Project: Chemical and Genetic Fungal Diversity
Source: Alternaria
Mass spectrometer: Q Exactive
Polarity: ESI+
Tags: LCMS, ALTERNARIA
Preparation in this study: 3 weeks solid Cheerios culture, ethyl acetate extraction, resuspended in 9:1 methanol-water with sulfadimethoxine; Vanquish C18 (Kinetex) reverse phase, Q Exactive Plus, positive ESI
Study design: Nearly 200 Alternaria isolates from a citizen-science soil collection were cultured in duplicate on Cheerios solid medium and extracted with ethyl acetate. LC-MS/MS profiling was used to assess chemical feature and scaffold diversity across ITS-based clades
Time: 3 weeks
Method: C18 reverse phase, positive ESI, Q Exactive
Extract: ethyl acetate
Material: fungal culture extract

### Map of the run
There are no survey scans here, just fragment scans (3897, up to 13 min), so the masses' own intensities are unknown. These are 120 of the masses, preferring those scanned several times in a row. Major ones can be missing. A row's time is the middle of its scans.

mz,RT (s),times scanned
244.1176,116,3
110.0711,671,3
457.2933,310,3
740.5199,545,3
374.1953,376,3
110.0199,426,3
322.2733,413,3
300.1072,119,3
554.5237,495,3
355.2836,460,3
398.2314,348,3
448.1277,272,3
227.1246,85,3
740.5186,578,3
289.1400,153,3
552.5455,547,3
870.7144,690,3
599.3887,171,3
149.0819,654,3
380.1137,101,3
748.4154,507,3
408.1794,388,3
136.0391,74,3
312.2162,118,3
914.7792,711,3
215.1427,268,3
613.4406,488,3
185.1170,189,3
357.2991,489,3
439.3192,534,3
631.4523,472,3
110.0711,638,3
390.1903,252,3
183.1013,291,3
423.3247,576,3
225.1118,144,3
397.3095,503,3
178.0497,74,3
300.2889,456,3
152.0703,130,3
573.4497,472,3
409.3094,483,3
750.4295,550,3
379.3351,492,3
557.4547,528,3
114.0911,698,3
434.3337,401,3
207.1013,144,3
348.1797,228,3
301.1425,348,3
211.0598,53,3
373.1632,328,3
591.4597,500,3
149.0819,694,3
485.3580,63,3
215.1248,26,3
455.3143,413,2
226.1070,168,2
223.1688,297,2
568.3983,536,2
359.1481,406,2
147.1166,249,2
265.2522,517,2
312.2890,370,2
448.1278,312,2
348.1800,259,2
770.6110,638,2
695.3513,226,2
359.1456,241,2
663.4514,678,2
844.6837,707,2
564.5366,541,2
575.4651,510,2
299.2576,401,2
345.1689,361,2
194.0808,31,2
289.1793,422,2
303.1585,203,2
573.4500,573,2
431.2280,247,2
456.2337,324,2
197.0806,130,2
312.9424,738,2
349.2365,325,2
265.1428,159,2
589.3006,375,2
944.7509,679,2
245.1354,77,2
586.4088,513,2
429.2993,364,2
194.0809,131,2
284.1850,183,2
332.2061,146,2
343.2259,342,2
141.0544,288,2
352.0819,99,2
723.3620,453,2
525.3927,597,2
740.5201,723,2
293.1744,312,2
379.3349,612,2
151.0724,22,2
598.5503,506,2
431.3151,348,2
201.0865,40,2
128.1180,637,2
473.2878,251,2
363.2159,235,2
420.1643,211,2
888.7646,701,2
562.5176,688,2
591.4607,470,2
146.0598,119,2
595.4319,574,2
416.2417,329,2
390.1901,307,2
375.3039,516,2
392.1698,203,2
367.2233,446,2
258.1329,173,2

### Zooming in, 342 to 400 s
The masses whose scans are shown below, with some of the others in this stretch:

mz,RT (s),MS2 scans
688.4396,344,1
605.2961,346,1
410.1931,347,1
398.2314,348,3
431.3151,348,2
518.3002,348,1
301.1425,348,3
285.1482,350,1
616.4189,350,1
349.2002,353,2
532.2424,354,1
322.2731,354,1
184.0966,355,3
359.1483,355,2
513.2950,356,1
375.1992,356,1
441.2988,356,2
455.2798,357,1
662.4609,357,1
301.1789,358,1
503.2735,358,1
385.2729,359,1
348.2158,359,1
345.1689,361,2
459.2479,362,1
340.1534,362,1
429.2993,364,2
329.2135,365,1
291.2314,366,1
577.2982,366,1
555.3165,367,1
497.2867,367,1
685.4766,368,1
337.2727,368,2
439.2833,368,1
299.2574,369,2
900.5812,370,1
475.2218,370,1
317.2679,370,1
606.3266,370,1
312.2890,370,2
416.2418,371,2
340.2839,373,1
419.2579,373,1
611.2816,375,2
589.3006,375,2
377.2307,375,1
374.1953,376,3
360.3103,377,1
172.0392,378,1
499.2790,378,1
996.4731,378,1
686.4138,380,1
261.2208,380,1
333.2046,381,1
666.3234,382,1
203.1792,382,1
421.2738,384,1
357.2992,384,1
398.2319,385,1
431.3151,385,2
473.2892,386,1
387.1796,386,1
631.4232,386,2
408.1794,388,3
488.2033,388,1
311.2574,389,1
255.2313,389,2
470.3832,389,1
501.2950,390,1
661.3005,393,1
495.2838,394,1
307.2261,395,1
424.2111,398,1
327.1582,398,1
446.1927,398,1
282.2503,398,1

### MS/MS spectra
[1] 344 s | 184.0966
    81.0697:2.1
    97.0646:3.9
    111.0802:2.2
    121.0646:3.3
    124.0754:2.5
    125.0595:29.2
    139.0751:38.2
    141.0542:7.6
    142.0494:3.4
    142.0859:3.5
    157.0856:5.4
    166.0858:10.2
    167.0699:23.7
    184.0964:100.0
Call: Ion C9H14NO3+, likely [M+H]+ of C9H13NO3; structure open.
Assigned peaks: 81.0697 C6H9+ | 97.0646 C6H9O+ | 111.0802 C7H11O+ | 121.0646 C8H9O+ | 124.0754 C7H10NO+ | 125.0595 C7H9O2+ | 139.0751 C8H11O2+ | 141.0542 C7H9O3+ | 142.0494 C6H8NO3+ | 142.0859 C7H12NO2+ | 157.0856 C8H13O3+ | 166.0858 C9H12NO2+ | 167.0699 C9H11O3+ | 184.0964 precursor
Ranked candidates for C9H13NO3 [M+H]+: 3-Aipta, CC(=O)C1=C(O)C(C(C)C)NC1=O, p=15% | other, p=85%

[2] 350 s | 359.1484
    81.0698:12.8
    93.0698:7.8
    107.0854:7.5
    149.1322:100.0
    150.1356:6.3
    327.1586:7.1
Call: The ion is C20H23O6+.
Assigned peaks: 81.0698 C6H9+ | 93.0698 C7H9+ | 107.0854 C8H11+ | 149.1322 C11H17+

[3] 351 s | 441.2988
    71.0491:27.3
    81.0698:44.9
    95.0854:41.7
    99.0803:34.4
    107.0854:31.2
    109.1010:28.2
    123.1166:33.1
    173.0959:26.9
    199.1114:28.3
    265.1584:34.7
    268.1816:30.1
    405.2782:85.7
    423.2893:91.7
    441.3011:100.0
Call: The ion is C28H41O4+.
Assigned peaks: 71.0491 C4H7O+ | 81.0698 C6H9+ | 95.0854 C7H11+ | 99.0803 C6H11O+ | 107.0854 C8H11+ | 109.1010 C8H13+ | 123.1166 C9H15+ | 173.0959 C12H13O+ | 199.1114 C14H15O+ | 265.1584 C19H21O+ | 268.1816 C19H24O+• | 405.2782 C28H37O2+ | 423.2893 C28H39O3+ | 441.3011 precursor

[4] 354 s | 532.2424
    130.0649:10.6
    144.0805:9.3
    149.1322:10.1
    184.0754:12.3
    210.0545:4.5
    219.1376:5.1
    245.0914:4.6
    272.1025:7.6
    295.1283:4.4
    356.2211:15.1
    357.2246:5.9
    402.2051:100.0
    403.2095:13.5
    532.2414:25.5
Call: Best ion formula, uncertain: C30H34N3O6+. This ion alone may not settle the call.
Assigned peaks: 130.0649 C9H8N+ | 144.0805 C10H10N+ | 149.1322 C11H17+ | 184.0754 C12H10NO+ | 210.0545 C13H8NO2+ | 219.1376 C14H19O2+ | 245.0914 C13H13N2O3+ | 272.1025 C14H14N3O3+ | 295.1283 C14H19N2O5+ | 356.2211 C22H30NO3+ | 402.2051 C26H28NO3+ | 532.2414 precursor

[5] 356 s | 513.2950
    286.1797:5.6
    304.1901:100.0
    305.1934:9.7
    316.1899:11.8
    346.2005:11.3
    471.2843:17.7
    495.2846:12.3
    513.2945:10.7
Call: The ion is C29H41N2O6+.
Assigned peaks: 286.1797 C18H24NO2+ | 304.1901 C18H26NO3+ | 316.1899 C19H26NO3+ | 346.2005 C20H28NO4+ | 471.2843 C27H39N2O5+ | 495.2846 C29H39N2O5+ | 513.2945 precursor

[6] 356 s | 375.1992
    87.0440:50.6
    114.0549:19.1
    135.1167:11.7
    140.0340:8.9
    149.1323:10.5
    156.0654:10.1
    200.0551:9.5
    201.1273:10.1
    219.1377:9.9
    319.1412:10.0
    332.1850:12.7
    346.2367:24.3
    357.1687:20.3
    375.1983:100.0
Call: By mass alone: 156.0654 C7H10NO3+, 149.1323 C11H17+, 140.0340 C6H6NO3+, 135.1167 C10H15+, 114.0549 C5H8NO2+, 87.0440 C4H7O2+.

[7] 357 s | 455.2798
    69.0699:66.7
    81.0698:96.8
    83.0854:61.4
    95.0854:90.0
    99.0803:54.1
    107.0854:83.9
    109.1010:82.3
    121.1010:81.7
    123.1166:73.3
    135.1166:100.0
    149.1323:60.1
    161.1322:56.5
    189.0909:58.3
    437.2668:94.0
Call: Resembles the [M+H-H2O]+ spectrum of FA 18:2;O (m/z 279.2319); the precursor differs by +C10H8O3. Ion formula C28H39O5+. The scaffold is a hypothesis.
Assigned peaks: 69.0699 C5H9+ | 81.0698 C6H9+ | 83.0854 C6H11+ | 95.0854 C7H11+ | 99.0803 C6H11O+ | 107.0854 C8H11+ | 109.1010 C8H13+ | 123.1166 C9H15+ | 135.1166 C10H15+ | 149.1323 C11H17+ | 161.1322 C12H17+ | 437.2668 C28H37O4+

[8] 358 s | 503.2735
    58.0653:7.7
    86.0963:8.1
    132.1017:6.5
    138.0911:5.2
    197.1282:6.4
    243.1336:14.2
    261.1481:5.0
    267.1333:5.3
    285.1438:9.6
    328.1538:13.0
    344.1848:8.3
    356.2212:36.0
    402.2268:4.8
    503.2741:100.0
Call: Formula C27H38N2O7 ([M+H]+), rings plus double bonds: 10. No structure assigned.
Assigned peaks: 58.0653 C3H8N+ | 86.0963 C5H12N+ | 132.1017 C6H14NO2+ | 138.0911 C8H12NO+ | 197.1282 C10H17N2O2+ | 243.1336 C11H19N2O4+ | 261.1481 C16H21O3+ | 267.1333 C13H19N2O4+ | 285.1438 C13H21N2O5+ | 328.1538 C19H22NO4+ | 344.1848 C20H26NO4+ | 356.2212 C22H30NO3+ | 402.2268 C23H32NO5+ | 503.2741 precursor

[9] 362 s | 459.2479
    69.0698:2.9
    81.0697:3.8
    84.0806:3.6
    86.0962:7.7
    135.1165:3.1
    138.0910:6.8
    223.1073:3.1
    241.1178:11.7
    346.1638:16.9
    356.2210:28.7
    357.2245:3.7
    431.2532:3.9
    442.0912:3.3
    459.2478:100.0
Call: The ion is C25H35N2O6+.
Assigned peaks: 69.0698 C5H9+ | 81.0697 C6H9+ | 84.0806 C5H10N+ | 86.0962 C5H12N+ | 135.1165 C10H15+ | 138.0910 C8H12NO+ | 223.1073 C11H15N2O3+ | 241.1178 C11H17N2O4+ | 346.1638 C19H24NO5+ | 356.2210 C22H30NO3+ | 431.2532 C24H35N2O5+ | 459.2478 precursor

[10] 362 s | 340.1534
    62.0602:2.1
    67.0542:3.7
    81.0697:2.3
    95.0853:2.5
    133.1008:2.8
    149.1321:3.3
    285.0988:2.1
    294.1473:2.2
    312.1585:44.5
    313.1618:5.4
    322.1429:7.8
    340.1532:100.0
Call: Ion C20H22NO4+, likely [M+H]+ of C20H21NO4; structure open.
Assigned peaks: 62.0602 C2H8NO+ | 67.0542 C5H7+ | 81.0697 C6H9+ | 95.0853 C7H11+ | 149.1321 C11H17+ | 312.1585 C19H22NO3+ | 322.1429 C20H20NO3+ | 340.1532 precursor

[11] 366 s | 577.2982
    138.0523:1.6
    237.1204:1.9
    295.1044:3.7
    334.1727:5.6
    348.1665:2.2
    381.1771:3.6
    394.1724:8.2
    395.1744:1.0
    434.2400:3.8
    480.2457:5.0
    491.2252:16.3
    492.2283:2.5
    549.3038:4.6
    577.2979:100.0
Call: Ion C30H42N4NaO6+, likely [M+Na]+ of C30H42N4O6; structure open. Likely class: Peptidomimetics.
Assigned peaks: 138.0523 C5H9NNaO2+ | 237.1204 C10H18N2NaO3+ | 295.1044 C15H16N2NaO3+ | 334.1727 C15H25N3NaO4+ | 348.1665 C19H23N3NaO2+ | 394.1724 C20H25N3NaO4+ | 434.2400 C24H33N3NaO3+ | 480.2457 C25H35N3NaO5+ | 491.2252 C25H32N4NaO5+ | 549.3038 C29H42N4NaO5+ | 577.2979 precursor
Ranked candidates for C30H42N4O6 [M+Na]+: CC(C)CC1OC(=O)C2CCCN2C(=O)C(C(C)C)NC(=O)C2CCCN2C(=O)C(Cc2ccccc2)NC1=O (in silico), p=12% | CCC(C)C1NC(=O)C(Cc2ccccc2)OC(=O)C2CCCN2C(=O)C(C(C)C)NC(=O)C2CCCN2C1=O (in silico), p=5% | other, p=83%

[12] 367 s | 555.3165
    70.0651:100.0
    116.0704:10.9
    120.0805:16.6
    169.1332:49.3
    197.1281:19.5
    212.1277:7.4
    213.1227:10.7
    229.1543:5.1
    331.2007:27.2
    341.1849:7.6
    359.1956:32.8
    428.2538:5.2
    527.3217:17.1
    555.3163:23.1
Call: Appears at about the same time as scan 11, and together they fit one molecule, C30H42N4O6, as [M+Na]+ there and [M+H]+ here. The ion is then C30H43N4O6+.
Assigned peaks: 70.0651 C4H8N+ | 116.0704 C5H10NO2+ | 120.0805 C8H10N+ | 169.1332 C9H17N2O+ | 197.1281 C10H17N2O2+ | 212.1277 C11H18NO3+ | 213.1227 C10H17N2O3+ | 229.1543 C11H21N2O3+ | 331.2007 C19H27N2O3+ | 341.1849 C20H25N2O3+ | 359.1956 C20H27N2O4+ | 428.2538 C24H34N3O4+ | 527.3217 C29H43N4O5+ | 555.3163 precursor

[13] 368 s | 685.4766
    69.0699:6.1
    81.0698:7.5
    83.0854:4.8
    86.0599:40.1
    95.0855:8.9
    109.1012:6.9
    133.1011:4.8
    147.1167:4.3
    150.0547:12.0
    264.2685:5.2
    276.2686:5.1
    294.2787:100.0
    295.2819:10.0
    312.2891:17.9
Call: Best ion formula, uncertain: C40H65N2O7+. This ion alone may not settle the call.
Assigned peaks: 69.0699 C5H9+ | 81.0698 C6H9+ | 83.0854 C6H11+ | 86.0599 C4H8NO+ | 95.0855 C7H11+ | 109.1012 C8H13+ | 150.0547 C8H8NO2+ | 264.2685 C18H34N+ | 276.2686 C19H34N+ | 294.2787 C19H36NO+ | 312.2891 C19H38NO2+

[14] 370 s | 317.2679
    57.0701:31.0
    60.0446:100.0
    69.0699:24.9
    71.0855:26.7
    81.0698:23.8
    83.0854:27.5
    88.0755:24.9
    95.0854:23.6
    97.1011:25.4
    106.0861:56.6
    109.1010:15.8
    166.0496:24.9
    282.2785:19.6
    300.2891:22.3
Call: Ion C18H37O4+, likely [M+H]+ of C18H36O4; structure open.
Assigned peaks: 57.0701 C4H9+ | 69.0699 C5H9+ | 71.0855 C5H11+ | 81.0698 C6H9+ | 83.0854 C6H11+ | 95.0854 C7H11+ | 97.1011 C7H13+ | 109.1010 C8H13+

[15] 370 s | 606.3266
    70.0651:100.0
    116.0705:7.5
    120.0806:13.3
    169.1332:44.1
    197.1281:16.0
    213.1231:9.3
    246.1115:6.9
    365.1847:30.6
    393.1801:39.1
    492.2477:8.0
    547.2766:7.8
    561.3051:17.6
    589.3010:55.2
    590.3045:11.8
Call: Ion C33H44N5O6+, likely [M+NH4]+ of C33H40N4O6; structure open.
Assigned peaks: 70.0651 C4H8N+ | 116.0705 C5H10NO2+ | 120.0806 C8H10N+ | 169.1332 C9H17N2O+ | 197.1281 C10H17N2O2+ | 213.1231 C10H17N2O3+ | 246.1115 C14H16NO3+ | 365.1847 C22H25N2O3+ | 393.1801 C23H25N2O4+ | 492.2477 C28H34N3O5+ | 561.3051 C32H41N4O5+ | 589.3010 C33H41N4O6+
Ranked candidates for C33H40N4O6 [M+NH4]+: CC(C)C1NC(=O)C2CCCN2C(=O)C(Cc2ccccc2)NC(=O)C(Cc2ccccc2)OC(=O)C2CCCN2C1=O (in silico), p=22% | other, p=78%

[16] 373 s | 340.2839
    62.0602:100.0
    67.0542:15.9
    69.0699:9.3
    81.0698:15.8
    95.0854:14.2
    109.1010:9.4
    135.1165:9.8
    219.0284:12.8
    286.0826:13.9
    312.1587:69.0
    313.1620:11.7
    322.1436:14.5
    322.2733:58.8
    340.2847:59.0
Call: Ion C20H38NO3+, likely [M+H]+ of C20H37NO3; structure open.
Assigned peaks: 62.0602 C2H8NO+ | 67.0542 C5H7+ | 69.0699 C5H9+ | 81.0698 C6H9+ | 95.0854 C7H11+ | 109.1010 C8H13+ | 135.1165 C10H15+ | 322.2733 C20H36NO2+ | 340.2847 precursor

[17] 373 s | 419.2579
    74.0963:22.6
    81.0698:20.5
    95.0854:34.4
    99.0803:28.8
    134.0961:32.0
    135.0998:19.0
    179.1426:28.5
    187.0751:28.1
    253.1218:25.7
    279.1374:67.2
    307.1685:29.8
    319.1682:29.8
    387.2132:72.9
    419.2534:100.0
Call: By mass alone: 134.0961 C9H12N+, 99.0803 C6H11O+, 95.0854 C7H11+, 81.0698 C6H9+, 74.0963 C4H12N+.

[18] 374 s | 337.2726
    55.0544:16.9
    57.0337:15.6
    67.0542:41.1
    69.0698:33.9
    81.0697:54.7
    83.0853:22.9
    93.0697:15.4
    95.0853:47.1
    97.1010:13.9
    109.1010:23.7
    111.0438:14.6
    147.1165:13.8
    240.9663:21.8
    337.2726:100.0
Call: A weak lead: MG 18:2, C21H38O4, [M+H-H2O]+.
Assigned peaks: 55.0544 C4H7+ | 57.0337 C3H5O+ | 67.0542 C5H7+ | 69.0698 C5H9+ | 81.0697 C6H9+ | 83.0853 C6H11+ | 93.0697 C7H9+ | 95.0853 C7H11+ | 97.1010 C7H13+ | 109.1010 C8H13+ | 111.0438 C6H7O2+ | 337.2726 precursor

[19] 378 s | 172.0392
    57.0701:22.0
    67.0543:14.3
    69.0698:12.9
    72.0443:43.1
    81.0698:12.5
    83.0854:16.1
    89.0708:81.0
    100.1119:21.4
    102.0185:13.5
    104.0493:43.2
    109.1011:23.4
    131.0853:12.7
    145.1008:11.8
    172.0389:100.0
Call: Unassigned.

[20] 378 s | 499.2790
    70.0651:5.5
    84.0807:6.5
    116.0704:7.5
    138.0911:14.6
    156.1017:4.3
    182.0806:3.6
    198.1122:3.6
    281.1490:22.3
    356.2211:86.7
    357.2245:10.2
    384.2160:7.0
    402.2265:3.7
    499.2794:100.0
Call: Ion C28H39N2O6+, likely [M+H]+ of C28H38N2O6; structure open.
Assigned peaks: 70.0651 C4H8N+ | 84.0807 C5H10N+ | 116.0704 C5H10NO2+ | 138.0911 C8H12NO+ | 156.1017 C8H14NO2+ | 182.0806 C9H12NO3+ | 198.1122 C10H16NO3+ | 281.1490 C14H21N2O4+ | 356.2211 C22H30NO3+ | 384.2160 C23H30NO4+ | 402.2265 C23H32NO5+ | 499.2794 precursor

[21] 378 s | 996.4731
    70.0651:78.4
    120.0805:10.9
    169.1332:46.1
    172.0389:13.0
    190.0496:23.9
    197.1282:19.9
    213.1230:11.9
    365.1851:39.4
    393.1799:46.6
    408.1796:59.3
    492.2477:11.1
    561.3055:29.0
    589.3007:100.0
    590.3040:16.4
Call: By mass alone: 169.1332 C9H17N2O+, 120.0805 C8H10N+, 70.0651 C4H8N+.

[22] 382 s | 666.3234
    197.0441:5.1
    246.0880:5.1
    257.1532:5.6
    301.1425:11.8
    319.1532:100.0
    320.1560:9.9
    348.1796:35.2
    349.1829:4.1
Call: Formula candidates: C30H53NO13P+ 0.64. If C30H53NO13P+: fragment formulas: 348.1796 C19H26NO5+, 319.1532 C18H23O5+, 301.1425 C18H21O4+, 257.1532 C17H21O2+, 246.0880 C10H17NO4P+, 197.0441 C9H9O5+.

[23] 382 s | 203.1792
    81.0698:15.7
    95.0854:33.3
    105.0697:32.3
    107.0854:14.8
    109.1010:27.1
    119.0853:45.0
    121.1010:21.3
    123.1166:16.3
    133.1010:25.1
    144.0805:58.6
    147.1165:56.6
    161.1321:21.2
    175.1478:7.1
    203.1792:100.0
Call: The ion is C15H23+.
Assigned peaks: 81.0698 C6H9+ | 95.0854 C7H11+ | 105.0697 C8H9+ | 107.0854 C8H11+ | 109.1010 C8H13+ | 119.0853 C9H11+ | 123.1166 C9H15+ | 161.1321 C12H17+ | 175.1478 C13H19+ | 203.1792 precursor

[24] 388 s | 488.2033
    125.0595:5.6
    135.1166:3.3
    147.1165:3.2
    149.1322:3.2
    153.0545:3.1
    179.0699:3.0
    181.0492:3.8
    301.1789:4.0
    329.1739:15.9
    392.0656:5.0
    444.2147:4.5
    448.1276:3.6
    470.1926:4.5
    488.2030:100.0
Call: Best ion formula, uncertain: C27H31NNaO6+.
Assigned peaks: 125.0595 C7H9O2+ | 135.1166 C10H15+ | 149.1322 C11H17+ | 153.0545 C8H9O3+ | 179.0699 C10H11O3+ | 181.0492 C9H9O4+ | 301.1789 C19H25O3+ | 329.1739 C20H25O4+ | 444.2147 C26H31NNaO4+ | 470.1926 C27H29NNaO5+ | 488.2030 precursor

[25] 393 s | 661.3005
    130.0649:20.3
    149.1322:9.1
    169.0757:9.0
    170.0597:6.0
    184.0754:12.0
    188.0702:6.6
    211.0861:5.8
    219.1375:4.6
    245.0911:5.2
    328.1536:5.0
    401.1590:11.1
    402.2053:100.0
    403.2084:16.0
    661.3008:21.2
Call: By mass alone: 149.1322 C11H17+, 130.0649 C9H8N+. Formula candidates: C39H41N4O6+ 0.15.

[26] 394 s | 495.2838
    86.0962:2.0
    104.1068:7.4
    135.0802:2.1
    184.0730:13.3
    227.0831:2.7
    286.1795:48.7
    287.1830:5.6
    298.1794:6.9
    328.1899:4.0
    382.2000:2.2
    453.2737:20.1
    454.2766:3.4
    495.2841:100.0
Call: The ion is C29H39N2O5+.
Assigned peaks: 86.0962 C5H12N+ | 104.1068 C5H14NO+ | 135.0802 C9H11O+ | 286.1795 C18H24NO2+ | 298.1794 C19H24NO2+ | 328.1899 C20H26NO3+ | 382.2000 C23H28NO4+ | 453.2737 C27H37N2O4+ | 495.2841 precursor

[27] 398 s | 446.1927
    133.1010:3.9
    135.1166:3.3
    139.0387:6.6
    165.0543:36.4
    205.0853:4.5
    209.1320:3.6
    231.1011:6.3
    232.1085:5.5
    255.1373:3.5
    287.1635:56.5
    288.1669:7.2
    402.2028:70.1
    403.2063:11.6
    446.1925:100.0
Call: Ion C25H29NNaO5+, likely [M+Na]+ of C25H29NO5; structure open. This ion alone may not settle the call.
Assigned peaks: 135.1166 C10H15+ | 139.0387 C7H7O3+ | 165.0543 C9H9O3+ | 205.0853 C12H13O3+ | 209.1320 C16H17+ | 231.1011 C14H15O3+ | 232.1085 C15H15NNa+ | 255.1373 C17H19O2+ | 287.1635 C18H23O3+ | 402.2028 C24H29NNaO3+ | 446.1925 precursor

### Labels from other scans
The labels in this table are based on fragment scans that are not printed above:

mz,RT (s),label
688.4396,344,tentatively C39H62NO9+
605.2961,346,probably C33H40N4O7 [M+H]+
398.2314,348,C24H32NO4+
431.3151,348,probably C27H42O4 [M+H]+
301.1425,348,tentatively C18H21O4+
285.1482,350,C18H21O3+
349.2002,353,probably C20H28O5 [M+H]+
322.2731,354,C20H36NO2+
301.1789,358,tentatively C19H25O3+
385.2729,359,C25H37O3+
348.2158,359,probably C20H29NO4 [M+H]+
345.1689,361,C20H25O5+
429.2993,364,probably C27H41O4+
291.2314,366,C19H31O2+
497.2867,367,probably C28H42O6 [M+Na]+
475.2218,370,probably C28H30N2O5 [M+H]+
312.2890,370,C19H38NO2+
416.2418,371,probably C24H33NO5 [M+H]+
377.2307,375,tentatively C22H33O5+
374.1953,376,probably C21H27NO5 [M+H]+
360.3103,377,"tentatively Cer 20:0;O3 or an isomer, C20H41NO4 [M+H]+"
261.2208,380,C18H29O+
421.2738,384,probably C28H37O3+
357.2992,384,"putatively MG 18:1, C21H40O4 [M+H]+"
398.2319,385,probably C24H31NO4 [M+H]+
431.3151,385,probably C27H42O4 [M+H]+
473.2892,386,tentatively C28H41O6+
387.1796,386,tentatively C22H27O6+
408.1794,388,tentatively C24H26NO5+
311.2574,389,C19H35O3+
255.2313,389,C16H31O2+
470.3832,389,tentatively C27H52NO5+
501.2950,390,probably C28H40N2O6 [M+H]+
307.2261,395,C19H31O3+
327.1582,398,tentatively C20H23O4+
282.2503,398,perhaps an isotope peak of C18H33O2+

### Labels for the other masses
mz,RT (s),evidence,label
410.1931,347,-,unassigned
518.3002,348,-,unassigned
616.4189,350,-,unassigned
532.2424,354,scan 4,tentatively C30H34N3O6+
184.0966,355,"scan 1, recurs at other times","probably C9H13NO3 [M+H]+ (perhaps background, or a peak's tail)"
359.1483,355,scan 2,C20H23O6+
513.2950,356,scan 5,C29H41N2O6+
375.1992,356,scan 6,unassigned
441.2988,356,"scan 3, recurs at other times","C28H41O4+ (perhaps background, or a peak's tail)"
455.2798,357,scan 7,C28H39O5+
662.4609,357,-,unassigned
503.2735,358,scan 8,probably C27H38N2O7 [M+H]+
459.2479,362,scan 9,C25H35N2O6+
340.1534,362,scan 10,probably C20H21NO4 [M+H]+
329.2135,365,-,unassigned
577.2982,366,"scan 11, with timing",probably [M+Na]+ of the molecule that gives 555.3165 (C30H42N4O6)
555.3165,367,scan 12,probably C30H42N4O6 [M+H]+
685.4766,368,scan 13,tentatively C40H65N2O7+
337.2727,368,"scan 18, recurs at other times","tentatively MG 18:2, C21H38O4 [M+H-H2O]+ (perhaps background, or a peak's tail)"
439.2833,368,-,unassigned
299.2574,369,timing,probably [M+H-H2O]+ of the molecule that gives 317.2679 (C18H36O4)
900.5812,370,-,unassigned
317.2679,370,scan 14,probably C18H36O4 [M+H]+
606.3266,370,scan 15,probably C33H40N4O6 [M+NH4]+
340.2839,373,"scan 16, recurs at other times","probably C20H37NO3 [M+H]+ (perhaps background, or a peak's tail)"
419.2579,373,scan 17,unassigned
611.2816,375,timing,probably [M+Na]+ of the molecule that gives 606.3266 (C33H40N4O6)
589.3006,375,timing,probably [M+H]+ of the molecule that gives 606.3266 (C33H40N4O6)
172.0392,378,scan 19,unassigned
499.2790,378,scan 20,probably C28H38N2O6 [M+H]+
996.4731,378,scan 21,unassigned
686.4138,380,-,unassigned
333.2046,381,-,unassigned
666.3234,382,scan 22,unassigned
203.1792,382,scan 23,C15H23+
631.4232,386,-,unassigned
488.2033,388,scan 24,tentatively C27H31NNaO6+
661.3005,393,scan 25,unassigned
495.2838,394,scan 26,C29H39N2O5+
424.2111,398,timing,probably [M+H]+ of the molecule that gives 446.1927 (C25H29NO5)
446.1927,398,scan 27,probably C25H29NO5 [M+Na]+

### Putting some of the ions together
- At 367 s, 2 masses probably come from one molecule, C30H42N4O6: 555.3165 [M+H]+ and 577.2982 [M+Na]+.
- At 370 s, 2 masses probably come from one molecule, C18H36O4: 317.2679 [M+H]+ and 299.2574 [M+H-H2O]+.
- At 370 s, 3 masses probably come from one molecule, C33H40N4O6: 606.3266 [M+NH4]+, 589.3006 [M+H]+ and 611.2816 [M+Na]+.
- At 398 s, 2 masses probably come from one molecule, C25H29NO5: 446.1927 [M+Na]+ and 424.2111 [M+H]+.